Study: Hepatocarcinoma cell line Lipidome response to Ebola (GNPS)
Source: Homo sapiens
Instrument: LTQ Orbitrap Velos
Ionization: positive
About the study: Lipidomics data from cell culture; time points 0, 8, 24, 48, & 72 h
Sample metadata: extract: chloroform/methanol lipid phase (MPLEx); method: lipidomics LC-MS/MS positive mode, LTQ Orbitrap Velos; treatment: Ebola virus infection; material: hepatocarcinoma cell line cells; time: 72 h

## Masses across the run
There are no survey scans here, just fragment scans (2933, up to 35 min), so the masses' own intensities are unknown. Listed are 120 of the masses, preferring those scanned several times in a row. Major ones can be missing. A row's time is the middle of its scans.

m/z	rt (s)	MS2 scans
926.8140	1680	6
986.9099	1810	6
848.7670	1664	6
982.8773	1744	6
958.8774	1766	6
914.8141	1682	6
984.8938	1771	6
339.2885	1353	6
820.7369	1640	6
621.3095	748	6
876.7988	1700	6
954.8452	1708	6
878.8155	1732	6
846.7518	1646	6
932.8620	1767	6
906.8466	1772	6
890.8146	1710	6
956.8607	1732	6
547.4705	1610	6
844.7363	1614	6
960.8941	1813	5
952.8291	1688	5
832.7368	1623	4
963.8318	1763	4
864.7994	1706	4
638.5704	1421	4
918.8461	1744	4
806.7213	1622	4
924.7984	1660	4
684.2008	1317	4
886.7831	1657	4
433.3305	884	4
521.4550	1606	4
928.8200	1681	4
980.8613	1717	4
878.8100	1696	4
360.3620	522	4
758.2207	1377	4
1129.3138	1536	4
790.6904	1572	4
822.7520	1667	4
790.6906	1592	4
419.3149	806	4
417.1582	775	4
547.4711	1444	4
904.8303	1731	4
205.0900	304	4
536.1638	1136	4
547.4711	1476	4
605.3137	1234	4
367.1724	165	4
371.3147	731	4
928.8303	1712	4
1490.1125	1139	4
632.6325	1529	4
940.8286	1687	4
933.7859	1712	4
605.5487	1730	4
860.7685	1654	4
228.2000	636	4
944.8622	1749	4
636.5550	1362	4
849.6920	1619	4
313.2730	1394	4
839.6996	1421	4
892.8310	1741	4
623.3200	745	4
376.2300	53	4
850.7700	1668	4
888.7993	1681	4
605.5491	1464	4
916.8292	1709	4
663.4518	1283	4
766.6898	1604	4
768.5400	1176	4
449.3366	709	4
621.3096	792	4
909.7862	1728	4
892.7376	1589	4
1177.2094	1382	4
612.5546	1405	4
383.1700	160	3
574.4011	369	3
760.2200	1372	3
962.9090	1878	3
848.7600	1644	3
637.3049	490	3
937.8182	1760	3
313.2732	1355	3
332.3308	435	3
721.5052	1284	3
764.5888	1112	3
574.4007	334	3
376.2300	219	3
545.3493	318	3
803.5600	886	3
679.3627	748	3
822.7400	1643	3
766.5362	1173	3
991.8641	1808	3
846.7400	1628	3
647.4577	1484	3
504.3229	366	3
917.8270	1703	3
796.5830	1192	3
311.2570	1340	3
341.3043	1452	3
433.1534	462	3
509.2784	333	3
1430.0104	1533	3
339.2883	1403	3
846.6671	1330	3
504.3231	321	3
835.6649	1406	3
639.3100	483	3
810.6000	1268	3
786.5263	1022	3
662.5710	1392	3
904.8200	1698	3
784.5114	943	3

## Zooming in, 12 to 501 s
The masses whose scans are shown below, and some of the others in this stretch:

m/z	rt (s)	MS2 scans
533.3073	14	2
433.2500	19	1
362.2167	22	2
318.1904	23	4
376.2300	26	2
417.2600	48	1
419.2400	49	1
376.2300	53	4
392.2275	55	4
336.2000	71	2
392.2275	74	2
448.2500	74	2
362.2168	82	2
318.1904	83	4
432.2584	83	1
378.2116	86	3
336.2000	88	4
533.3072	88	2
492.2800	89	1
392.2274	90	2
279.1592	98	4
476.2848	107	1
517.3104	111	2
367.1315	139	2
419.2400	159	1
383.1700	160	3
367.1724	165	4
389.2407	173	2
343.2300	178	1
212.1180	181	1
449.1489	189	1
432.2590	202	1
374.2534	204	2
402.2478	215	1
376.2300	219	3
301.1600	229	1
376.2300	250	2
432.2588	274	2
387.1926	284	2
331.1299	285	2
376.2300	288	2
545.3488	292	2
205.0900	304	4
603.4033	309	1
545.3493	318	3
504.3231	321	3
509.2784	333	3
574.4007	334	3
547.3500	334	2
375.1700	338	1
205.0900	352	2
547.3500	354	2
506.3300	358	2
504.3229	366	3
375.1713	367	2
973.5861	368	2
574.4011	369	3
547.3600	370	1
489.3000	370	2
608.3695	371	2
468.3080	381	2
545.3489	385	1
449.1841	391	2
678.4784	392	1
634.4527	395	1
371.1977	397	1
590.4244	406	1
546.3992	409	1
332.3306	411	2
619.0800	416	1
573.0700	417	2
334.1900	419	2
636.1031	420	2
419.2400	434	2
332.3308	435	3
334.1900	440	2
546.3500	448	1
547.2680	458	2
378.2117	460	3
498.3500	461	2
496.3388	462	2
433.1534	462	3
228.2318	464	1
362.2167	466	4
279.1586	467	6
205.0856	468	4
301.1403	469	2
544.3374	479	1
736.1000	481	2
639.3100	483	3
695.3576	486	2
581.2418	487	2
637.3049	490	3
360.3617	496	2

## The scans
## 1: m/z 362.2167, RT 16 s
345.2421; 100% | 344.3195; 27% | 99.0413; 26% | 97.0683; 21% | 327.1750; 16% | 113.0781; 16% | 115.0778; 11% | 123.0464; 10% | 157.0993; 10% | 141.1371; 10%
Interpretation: Best ion formula, uncertain: C17H32NO7+. This spectrum alone may not be enough to confirm it. Much of the strong signal is not assigned to this ion.

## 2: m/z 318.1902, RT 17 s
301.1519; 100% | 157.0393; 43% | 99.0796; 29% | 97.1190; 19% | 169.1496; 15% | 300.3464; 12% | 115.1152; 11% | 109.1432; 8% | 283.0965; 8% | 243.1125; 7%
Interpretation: The ion is C15H28NO6+. A better scan would help confirm this.

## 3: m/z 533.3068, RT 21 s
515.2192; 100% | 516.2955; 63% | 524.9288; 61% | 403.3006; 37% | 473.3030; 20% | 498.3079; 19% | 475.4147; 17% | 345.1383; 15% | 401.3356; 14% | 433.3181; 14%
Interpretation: Best ion formula, uncertain: C28H46NaO8+. A better scan would help confirm this. Much of the strong signal is not assigned to this ion.

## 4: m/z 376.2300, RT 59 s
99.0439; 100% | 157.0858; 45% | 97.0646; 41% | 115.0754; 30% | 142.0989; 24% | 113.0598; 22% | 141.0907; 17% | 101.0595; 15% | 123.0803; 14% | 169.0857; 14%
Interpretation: Fragments with one fitting formula: 157.0858 C8H13O3+, 141.0907 C8H13O2+, 123.0803 C8H11O+, 115.0754 C6H11O2+, 113.0598 C6H9O2+, 101.0595 C5H9O2+, 99.0439 C5H7O2+, 97.0646 C6H9O+.

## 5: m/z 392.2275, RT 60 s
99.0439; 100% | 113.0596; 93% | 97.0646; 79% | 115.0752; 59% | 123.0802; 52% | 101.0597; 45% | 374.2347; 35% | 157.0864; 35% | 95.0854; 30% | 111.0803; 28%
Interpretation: Best ion formula, uncertain: C18H34NO8+. Estimated probability 0.64.
Fragment ions:
  95.0854 C7H11+
  97.0646 C6H9O+
  99.0439 C5H7O2+
  101.0597 C5H9O2+
  111.0803 C7H11O+
  113.0596 C6H9O2+
  115.0752 C6H11O2+
  123.0802 C8H11O+
  157.0864 C8H13O3+

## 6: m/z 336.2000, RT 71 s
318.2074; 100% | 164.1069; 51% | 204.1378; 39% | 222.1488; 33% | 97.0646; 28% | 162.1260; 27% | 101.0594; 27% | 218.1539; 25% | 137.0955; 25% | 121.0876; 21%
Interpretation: Fragments with one fitting formula: 164.1069 C10H14NO+, 101.0594 C5H9O2+, 97.0646 C6H9O+.

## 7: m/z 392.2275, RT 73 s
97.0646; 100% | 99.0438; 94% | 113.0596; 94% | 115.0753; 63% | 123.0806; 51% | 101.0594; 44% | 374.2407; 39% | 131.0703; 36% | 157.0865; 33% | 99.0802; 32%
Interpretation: Best ion formula, uncertain: C18H34NO8+. Estimated probability 0.64.
Fragment ions:
  97.0646 C6H9O+
  99.0438 C5H7O2+
  99.0802 C6H11O+
  101.0594 C5H9O2+
  113.0596 C6H9O2+
  115.0753 C6H11O2+
  123.0806 C8H11O+
  131.0703 C6H11O3+
  157.0865 C8H13O3+

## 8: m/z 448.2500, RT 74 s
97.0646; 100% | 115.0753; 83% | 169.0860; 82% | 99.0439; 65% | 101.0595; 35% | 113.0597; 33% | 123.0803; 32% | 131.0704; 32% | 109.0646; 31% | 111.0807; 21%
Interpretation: Formula candidates: C25H38NO4S+, score 0.46. Fragments with one fitting formula: 131.0704 C6H11O3+, 123.0803 C8H11O+, 115.0753 C6H11O2+, 113.0597 C6H9O2+, 111.0807 C7H11O+, 109.0646 C7H9O+, 101.0595 C5H9O2+, 99.0439 C5H7O2+, 97.0646 C6H9O+.

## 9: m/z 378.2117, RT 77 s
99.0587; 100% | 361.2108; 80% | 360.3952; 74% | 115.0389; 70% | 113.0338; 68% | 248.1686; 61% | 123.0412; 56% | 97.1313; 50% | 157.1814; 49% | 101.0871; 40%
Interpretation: Fragments with one fitting formula: 115.0389 C5H7O3+.

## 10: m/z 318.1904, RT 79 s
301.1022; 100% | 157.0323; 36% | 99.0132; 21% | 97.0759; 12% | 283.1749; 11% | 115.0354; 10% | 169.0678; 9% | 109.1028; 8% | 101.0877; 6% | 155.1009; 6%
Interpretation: The ion is C15H28NO6+. A better scan would help confirm this. Much of the strong signal is not assigned to this ion.

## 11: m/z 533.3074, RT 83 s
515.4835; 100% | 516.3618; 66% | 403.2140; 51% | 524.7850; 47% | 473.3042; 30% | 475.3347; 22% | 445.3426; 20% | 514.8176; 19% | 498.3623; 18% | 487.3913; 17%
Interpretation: Best ion formula, uncertain: C28H46NaO8+. A better scan would help confirm this. Much of the strong signal is not assigned to this ion.

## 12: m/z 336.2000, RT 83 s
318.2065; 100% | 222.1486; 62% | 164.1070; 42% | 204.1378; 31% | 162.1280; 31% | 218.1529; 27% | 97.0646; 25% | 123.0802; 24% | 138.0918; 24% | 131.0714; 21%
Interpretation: Fragments with one fitting formula: 164.1070 C10H14NO+, 162.1280 C11H16N+, 138.0918 C8H12NO+, 123.0802 C8H11O+, 97.0646 C6H9O+.

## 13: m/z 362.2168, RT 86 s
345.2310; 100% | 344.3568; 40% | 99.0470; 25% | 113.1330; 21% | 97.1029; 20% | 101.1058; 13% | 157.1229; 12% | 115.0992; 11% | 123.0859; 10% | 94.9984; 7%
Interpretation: Fragments with one fitting formula: 113.1330 C8H17+.

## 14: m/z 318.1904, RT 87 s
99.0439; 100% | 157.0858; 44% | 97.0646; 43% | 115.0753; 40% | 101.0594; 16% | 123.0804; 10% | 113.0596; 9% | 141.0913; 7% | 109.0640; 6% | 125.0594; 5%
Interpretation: C15H28NO6+; most likely C15H24O6 as [M+NH4]+. No structure assigned. Estimated probability 0.88.
Ranked candidates for C15H24O6 [M+NH4]+:
  CC=COC1C(C2COC(C)(C)O2)OC2OC(C)(C)OC21: 11%
  something else: 89%
Fragment ions:
  97.0646 C6H9O+
  99.0439 C5H7O2+
  101.0594 C5H9O2+
  109.0640 C7H9O+
  113.0596 C6H9O2+
  115.0753 C6H11O2+
  123.0804 C8H11O+
  125.0594 C7H9O2+
  141.0913 C8H13O2+
  157.0858 C8H13O3+

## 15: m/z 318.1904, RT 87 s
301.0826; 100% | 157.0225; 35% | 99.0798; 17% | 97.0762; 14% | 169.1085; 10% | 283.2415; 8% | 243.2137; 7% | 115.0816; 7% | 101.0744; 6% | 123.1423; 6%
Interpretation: The ion is C15H28NO6+. A better scan would help confirm this. Much of the strong signal is not assigned to this ion.

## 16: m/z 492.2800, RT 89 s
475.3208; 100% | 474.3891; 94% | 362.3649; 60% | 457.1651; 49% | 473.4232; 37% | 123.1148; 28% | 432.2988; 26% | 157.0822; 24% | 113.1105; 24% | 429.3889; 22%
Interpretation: Best ion formula, uncertain: C23H42NO10+. A better scan would help confirm this. Much of the strong signal is not assigned to this ion.

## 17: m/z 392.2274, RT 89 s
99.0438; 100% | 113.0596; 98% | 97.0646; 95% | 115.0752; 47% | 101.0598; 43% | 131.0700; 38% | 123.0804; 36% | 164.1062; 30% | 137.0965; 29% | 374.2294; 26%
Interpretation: Best ion formula, uncertain: C18H34NO8+. Estimated probability 0.64.
Fragment ions:
  97.0646 C6H9O+
  99.0438 C5H7O2+
  101.0598 C5H9O2+
  113.0596 C6H9O2+
  115.0752 C6H11O2+
  123.0804 C8H11O+
  131.0700 C6H11O3+
  137.0965 C9H13O+
  164.1062 C10H14NO+

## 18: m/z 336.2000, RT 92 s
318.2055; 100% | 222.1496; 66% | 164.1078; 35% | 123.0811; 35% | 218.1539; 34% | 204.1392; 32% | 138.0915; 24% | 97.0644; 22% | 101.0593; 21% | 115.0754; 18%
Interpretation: Fragments with one fitting formula: 138.0915 C8H12NO+, 115.0754 C6H11O2+, 101.0593 C5H9O2+, 97.0644 C6H9O+.

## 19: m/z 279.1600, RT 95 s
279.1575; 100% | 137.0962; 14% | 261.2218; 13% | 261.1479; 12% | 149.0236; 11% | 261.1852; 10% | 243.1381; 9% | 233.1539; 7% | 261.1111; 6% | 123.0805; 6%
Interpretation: C16H23O4+; most likely C16H22O4 as [M+H]+. No structure assigned. Estimated probability 0.74.
Ranked candidates for C16H22O4 [M+H]+:
  Dibutyl phthalate, CCCCOC(=O)c1ccccc1C(=O)OCCCC: 10%
  something else: 90%
Fragment ions:
  123.0805 C8H11O+
  137.0962 C9H13O+
  149.0236 C8H5O3+
  233.1539 C15H21O2+
  243.1381 C16H19O2+
  261.1479 C16H21O3+
  279.1575 C16H23O4+ precursor

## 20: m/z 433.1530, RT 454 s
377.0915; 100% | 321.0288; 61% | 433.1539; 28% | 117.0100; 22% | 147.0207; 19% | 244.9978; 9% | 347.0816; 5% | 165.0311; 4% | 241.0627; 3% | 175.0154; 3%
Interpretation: Best ion formula, uncertain: C19H31O7P2+. Estimated probability 0.54.
Ranked candidates for C19H30O7P2 [M+H]+:
  CC(C)(C)c1ccc(OP2(=O)OCC3(COP(=O)(O)C3)CO2)c(C(C)(C)C)c1 (in silico): 16%
  something else: 84%
Fragment ions:
  147.0207 C5H8O3P+
  165.0311 C5H10O4P+
  244.9978 C5H11O7P2+
  321.0288 C11H15O7P2+
  347.0816 C14H21O6P2+
  377.0915 C15H23O7P2+
  433.1539 C19H31O7P2+ precursor

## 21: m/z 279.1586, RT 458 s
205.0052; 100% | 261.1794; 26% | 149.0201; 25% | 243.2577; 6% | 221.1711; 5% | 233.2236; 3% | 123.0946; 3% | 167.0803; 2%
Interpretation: The ion is C16H23O4+. A better scan would help confirm this. Much of the strong signal is not assigned to this ion.

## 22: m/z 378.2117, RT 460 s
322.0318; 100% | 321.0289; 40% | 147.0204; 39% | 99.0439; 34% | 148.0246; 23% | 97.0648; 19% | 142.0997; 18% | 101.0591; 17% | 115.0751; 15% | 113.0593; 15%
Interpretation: Best ion formula, uncertain: C17H32NO8+. This spectrum alone may not be enough to confirm it.

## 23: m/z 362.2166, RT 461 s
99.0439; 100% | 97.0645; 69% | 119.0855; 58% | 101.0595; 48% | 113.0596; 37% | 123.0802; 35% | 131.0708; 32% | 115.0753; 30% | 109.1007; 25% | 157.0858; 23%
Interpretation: C17H32NO7+; most likely C17H28O7 as [M+NH4]+. No structure assigned. Estimated probability 0.77.
Fragment ions:
  97.0645 C6H9O+
  99.0439 C5H7O2+
  101.0595 C5H9O2+
  109.1007 C8H13+
  113.0596 C6H9O2+
  115.0753 C6H11O2+
  119.0855 C9H11+
  123.0802 C8H11O+
  131.0708 C6H11O3+
  157.0858 C8H13O3+

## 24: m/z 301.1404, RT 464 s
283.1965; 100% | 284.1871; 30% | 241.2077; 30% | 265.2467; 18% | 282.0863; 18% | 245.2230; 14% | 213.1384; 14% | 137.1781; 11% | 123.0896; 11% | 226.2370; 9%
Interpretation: The ion is C16H22NaO4+. This ion alone may not settle the call. Much of the strong signal is not assigned to this ion.

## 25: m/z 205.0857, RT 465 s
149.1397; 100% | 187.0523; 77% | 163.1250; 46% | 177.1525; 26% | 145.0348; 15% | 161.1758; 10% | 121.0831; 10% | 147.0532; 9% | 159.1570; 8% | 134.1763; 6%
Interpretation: Best ion formula, uncertain: C12H13O3+. A better scan would help confirm this. Much of the strong signal is not assigned to this ion.

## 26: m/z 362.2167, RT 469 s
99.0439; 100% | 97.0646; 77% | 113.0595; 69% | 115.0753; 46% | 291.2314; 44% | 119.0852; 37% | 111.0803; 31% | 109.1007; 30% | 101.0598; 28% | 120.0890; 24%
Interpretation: C17H32NO7+; most likely C17H28O7 as [M+NH4]+. No structure assigned. Estimated probability 0.77.
Fragment ions:
  97.0646 C6H9O+
  99.0439 C5H7O2+
  101.0598 C5H9O2+
  109.1007 C8H13+
  111.0803 C7H11O+
  113.0595 C6H9O2+
  115.0753 C6H11O2+
  119.0852 C9H11+

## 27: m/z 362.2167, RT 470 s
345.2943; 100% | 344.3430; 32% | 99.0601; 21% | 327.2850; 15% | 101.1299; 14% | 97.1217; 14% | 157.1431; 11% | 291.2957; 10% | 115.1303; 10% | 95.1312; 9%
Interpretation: The ion is C17H32NO7+. A better scan would help confirm this. Much of the strong signal is not assigned to this ion.

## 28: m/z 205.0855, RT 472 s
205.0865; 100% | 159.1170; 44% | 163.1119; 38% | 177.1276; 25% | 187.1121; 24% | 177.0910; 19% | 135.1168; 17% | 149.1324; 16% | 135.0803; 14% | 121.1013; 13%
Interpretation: Best ion formula, uncertain: C12H13O3+. A better scan would help confirm this.

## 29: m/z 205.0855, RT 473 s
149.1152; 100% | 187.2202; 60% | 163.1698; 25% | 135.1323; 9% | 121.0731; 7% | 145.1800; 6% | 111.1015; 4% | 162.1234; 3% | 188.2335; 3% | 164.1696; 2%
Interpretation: Best ion formula, uncertain: C12H13O3+. A better scan would help confirm this. Much of the strong signal is not assigned to this ion.

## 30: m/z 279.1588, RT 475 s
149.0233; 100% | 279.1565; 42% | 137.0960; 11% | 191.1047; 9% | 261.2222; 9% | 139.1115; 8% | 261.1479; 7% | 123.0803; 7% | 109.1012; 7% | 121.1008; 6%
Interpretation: C16H23O4+; most likely C16H22O4 as [M+H]+. No structure assigned. Estimated probability 0.99. Likely class: Benzene and substituted derivatives.
Ranked candidates for C16H22O4 [M+H]+:
  Dibutyl phthalate, CCCCOC(=O)c1ccccc1C(=O)OCCCC: 20%
  Diisobutyl phthalate, CC(C)COC(=O)c1ccccc1C(=O)OCC(C)C: 7%
  Di-tert-butyl phthalate, CC(C)(C)OC(=O)c1ccccc1C(=O)OC(C)(C)C: 7%
  Octyl hydrogen phthalate, CCCCCCCCOC(=O)c1ccccc1C(=O)O: 4%
  di-sec-butyl phthalate, CCC(C)OC(=O)c1ccccc1C(=O)OC(C)CC: 3%
  something else: 59%
Fragment ions:
  109.1012 C8H13+
  121.1008 C9H13+
  123.0803 C8H11O+
  137.0960 C9H13O+
  139.1115 C9H15O+
  149.0233 C8H5O3+
  261.1479 C16H21O3+
  279.1565 C16H23O4+ precursor

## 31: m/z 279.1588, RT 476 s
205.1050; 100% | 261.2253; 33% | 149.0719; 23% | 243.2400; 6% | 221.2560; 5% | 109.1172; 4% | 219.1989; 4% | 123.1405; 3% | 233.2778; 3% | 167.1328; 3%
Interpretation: The ion is C16H23O4+. A better scan would help confirm this. Much of the strong signal is not assigned to this ion.

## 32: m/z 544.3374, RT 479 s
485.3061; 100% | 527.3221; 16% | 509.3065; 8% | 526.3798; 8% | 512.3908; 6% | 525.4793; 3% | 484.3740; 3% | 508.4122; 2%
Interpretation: Best ion formula, uncertain: C26H52NNaO7P+. This ion alone may not settle the call.

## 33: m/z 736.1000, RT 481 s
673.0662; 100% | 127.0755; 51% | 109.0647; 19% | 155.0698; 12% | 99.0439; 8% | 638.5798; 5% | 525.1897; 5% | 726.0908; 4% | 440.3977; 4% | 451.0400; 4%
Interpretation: Formula candidates: C30H26NO21+, score 0.09. Fragments with one fitting formula: 127.0755 C7H11O2+, 109.0647 C7H9O+, 99.0439 C5H7O2+.

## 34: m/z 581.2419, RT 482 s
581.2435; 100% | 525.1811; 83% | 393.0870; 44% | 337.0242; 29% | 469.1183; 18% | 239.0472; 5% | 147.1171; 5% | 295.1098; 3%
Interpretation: Formula candidates: C29H43O8P2+, score 0.16. Mass differences fit C4H8 to 525.1811. Fragments with one fitting formula: 147.1171 C11H15+.

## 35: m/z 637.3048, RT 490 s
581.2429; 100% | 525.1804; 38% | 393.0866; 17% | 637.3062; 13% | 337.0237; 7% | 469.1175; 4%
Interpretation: Best ion formula, uncertain: C33H51O8P2+. This ion alone may not settle the call. Estimated probability 0.76.
Fragment ions:
  337.0237 C11H15O8P2+
  393.0866 C15H23O8P2+
  469.1175 C21H27O8P2+
  525.1804 C25H35O8P2+
  581.2429 C29H43O8P2+
  637.3062 C33H51O8P2+ precursor

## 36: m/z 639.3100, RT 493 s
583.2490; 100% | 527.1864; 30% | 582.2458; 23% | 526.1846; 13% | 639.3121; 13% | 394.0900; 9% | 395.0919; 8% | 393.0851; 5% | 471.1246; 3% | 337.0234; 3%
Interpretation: Formula candidates: C31H47N2O12+, score 0.10. Mass differences fit C4H8 to 583.2490.

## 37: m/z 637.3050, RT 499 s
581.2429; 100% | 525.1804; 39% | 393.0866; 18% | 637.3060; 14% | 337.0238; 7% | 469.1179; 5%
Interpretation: Best ion formula, uncertain: C33H51O8P2+. This ion alone may not settle the call. Estimated probability 0.64.
Fragment ions:
  337.0238 C11H15O8P2+
  393.0866 C15H23O8P2+
  469.1179 C21H27O8P2+
  525.1804 C25H35O8P2+
  581.2429 C29H43O8P2+
  637.3060 C33H51O8P2+ precursor

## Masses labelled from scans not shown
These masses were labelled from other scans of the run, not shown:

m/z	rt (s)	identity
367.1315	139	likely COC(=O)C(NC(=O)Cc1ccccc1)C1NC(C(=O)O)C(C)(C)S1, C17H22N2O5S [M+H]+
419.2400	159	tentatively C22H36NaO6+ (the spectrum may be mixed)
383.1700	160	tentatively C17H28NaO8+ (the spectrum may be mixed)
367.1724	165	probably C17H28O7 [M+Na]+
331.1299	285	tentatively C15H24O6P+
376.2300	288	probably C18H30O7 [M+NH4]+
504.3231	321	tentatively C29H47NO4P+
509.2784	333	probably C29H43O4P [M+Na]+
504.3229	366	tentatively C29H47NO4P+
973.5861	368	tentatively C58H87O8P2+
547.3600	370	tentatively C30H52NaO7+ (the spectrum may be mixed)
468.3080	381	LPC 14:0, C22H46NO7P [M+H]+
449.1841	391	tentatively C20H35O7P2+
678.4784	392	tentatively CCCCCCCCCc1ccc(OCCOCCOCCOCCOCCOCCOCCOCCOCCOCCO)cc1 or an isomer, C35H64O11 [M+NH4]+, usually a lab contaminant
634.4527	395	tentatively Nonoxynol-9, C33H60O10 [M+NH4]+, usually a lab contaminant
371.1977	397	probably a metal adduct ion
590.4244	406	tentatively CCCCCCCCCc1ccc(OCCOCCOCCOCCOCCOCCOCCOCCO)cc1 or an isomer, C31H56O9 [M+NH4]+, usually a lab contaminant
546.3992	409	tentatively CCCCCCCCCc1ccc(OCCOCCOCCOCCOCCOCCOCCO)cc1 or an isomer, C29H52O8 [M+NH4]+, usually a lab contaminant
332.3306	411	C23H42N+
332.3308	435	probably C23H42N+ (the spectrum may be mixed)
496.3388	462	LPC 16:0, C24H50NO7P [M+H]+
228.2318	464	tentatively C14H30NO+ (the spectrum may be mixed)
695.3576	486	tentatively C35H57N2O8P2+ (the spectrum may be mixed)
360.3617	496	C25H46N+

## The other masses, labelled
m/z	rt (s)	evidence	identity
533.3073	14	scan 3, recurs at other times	tentatively C28H46NaO8+ (the spectrum may be mixed) (perhaps background, or a peak's tail)
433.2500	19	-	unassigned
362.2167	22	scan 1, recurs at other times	tentatively C17H32NO7+ (the spectrum may be mixed) (perhaps background, or a peak's tail)
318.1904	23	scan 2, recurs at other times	probably C15H28NO6+ (perhaps background, or a peak's tail)
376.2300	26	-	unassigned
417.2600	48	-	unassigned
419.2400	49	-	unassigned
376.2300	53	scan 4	unassigned
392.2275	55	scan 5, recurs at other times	tentatively C18H34NO8+ (perhaps background, or a peak's tail)
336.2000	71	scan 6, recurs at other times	unassigned (perhaps background, or a peak's tail)
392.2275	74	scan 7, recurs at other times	tentatively C18H34NO8+ (perhaps background, or a peak's tail)
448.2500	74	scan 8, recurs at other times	unassigned (perhaps background, or a peak's tail)
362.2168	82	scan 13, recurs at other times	unassigned (perhaps background, or a peak's tail)
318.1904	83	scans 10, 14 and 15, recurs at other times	probably C15H24O6 [M+NH4]+ (perhaps background, or a peak's tail)
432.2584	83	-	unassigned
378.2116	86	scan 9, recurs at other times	unassigned (perhaps background, or a peak's tail)
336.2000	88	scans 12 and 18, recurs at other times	unassigned (perhaps background, or a peak's tail)
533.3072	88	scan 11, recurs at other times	tentatively C28H46NaO8+ (the spectrum may be mixed) (perhaps background, or a peak's tail)
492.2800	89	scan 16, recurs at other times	tentatively C23H42NO10+ (the spectrum may be mixed) (perhaps background, or a peak's tail)
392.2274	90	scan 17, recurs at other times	tentatively C18H34NO8+ (perhaps background, or a peak's tail)
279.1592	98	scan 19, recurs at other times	probably C16H22O4 [M+H]+ (perhaps background, or a peak's tail)
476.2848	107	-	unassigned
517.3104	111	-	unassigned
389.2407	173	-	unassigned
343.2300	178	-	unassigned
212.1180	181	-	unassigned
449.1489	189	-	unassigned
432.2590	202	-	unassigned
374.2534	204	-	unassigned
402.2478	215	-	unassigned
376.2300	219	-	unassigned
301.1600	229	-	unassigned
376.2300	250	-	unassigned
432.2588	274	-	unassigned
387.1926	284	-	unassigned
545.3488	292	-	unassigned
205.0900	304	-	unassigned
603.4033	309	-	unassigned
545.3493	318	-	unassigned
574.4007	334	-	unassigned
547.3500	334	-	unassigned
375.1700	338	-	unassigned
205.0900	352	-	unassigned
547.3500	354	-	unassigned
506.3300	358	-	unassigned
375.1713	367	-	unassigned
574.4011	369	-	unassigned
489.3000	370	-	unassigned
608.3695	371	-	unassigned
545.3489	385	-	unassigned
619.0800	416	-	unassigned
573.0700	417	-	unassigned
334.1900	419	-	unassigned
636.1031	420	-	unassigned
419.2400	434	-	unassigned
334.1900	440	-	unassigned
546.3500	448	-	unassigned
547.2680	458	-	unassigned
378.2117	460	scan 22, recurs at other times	tentatively C17H32NO8+ (perhaps background, or a peak's tail)
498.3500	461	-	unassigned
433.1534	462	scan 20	tentatively C19H31O7P2+
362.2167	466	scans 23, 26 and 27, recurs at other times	probably C17H28O7 [M+NH4]+ (perhaps background, or a peak's tail)
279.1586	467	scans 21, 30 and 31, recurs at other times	probably C16H22O4 [M+H]+ (perhaps background, or a peak's tail)
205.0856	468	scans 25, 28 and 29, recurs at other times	tentatively C12H13O3+ (the spectrum may be mixed) (perhaps background, or a peak's tail)
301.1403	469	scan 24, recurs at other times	probably C16H22NaO4+ (the spectrum may be mixed) (perhaps background, or a peak's tail)
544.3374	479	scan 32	tentatively C26H52NNaO7P+
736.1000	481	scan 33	unassigned
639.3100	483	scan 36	unassigned
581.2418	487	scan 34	unassigned
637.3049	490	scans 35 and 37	tentatively C33H51O8P2+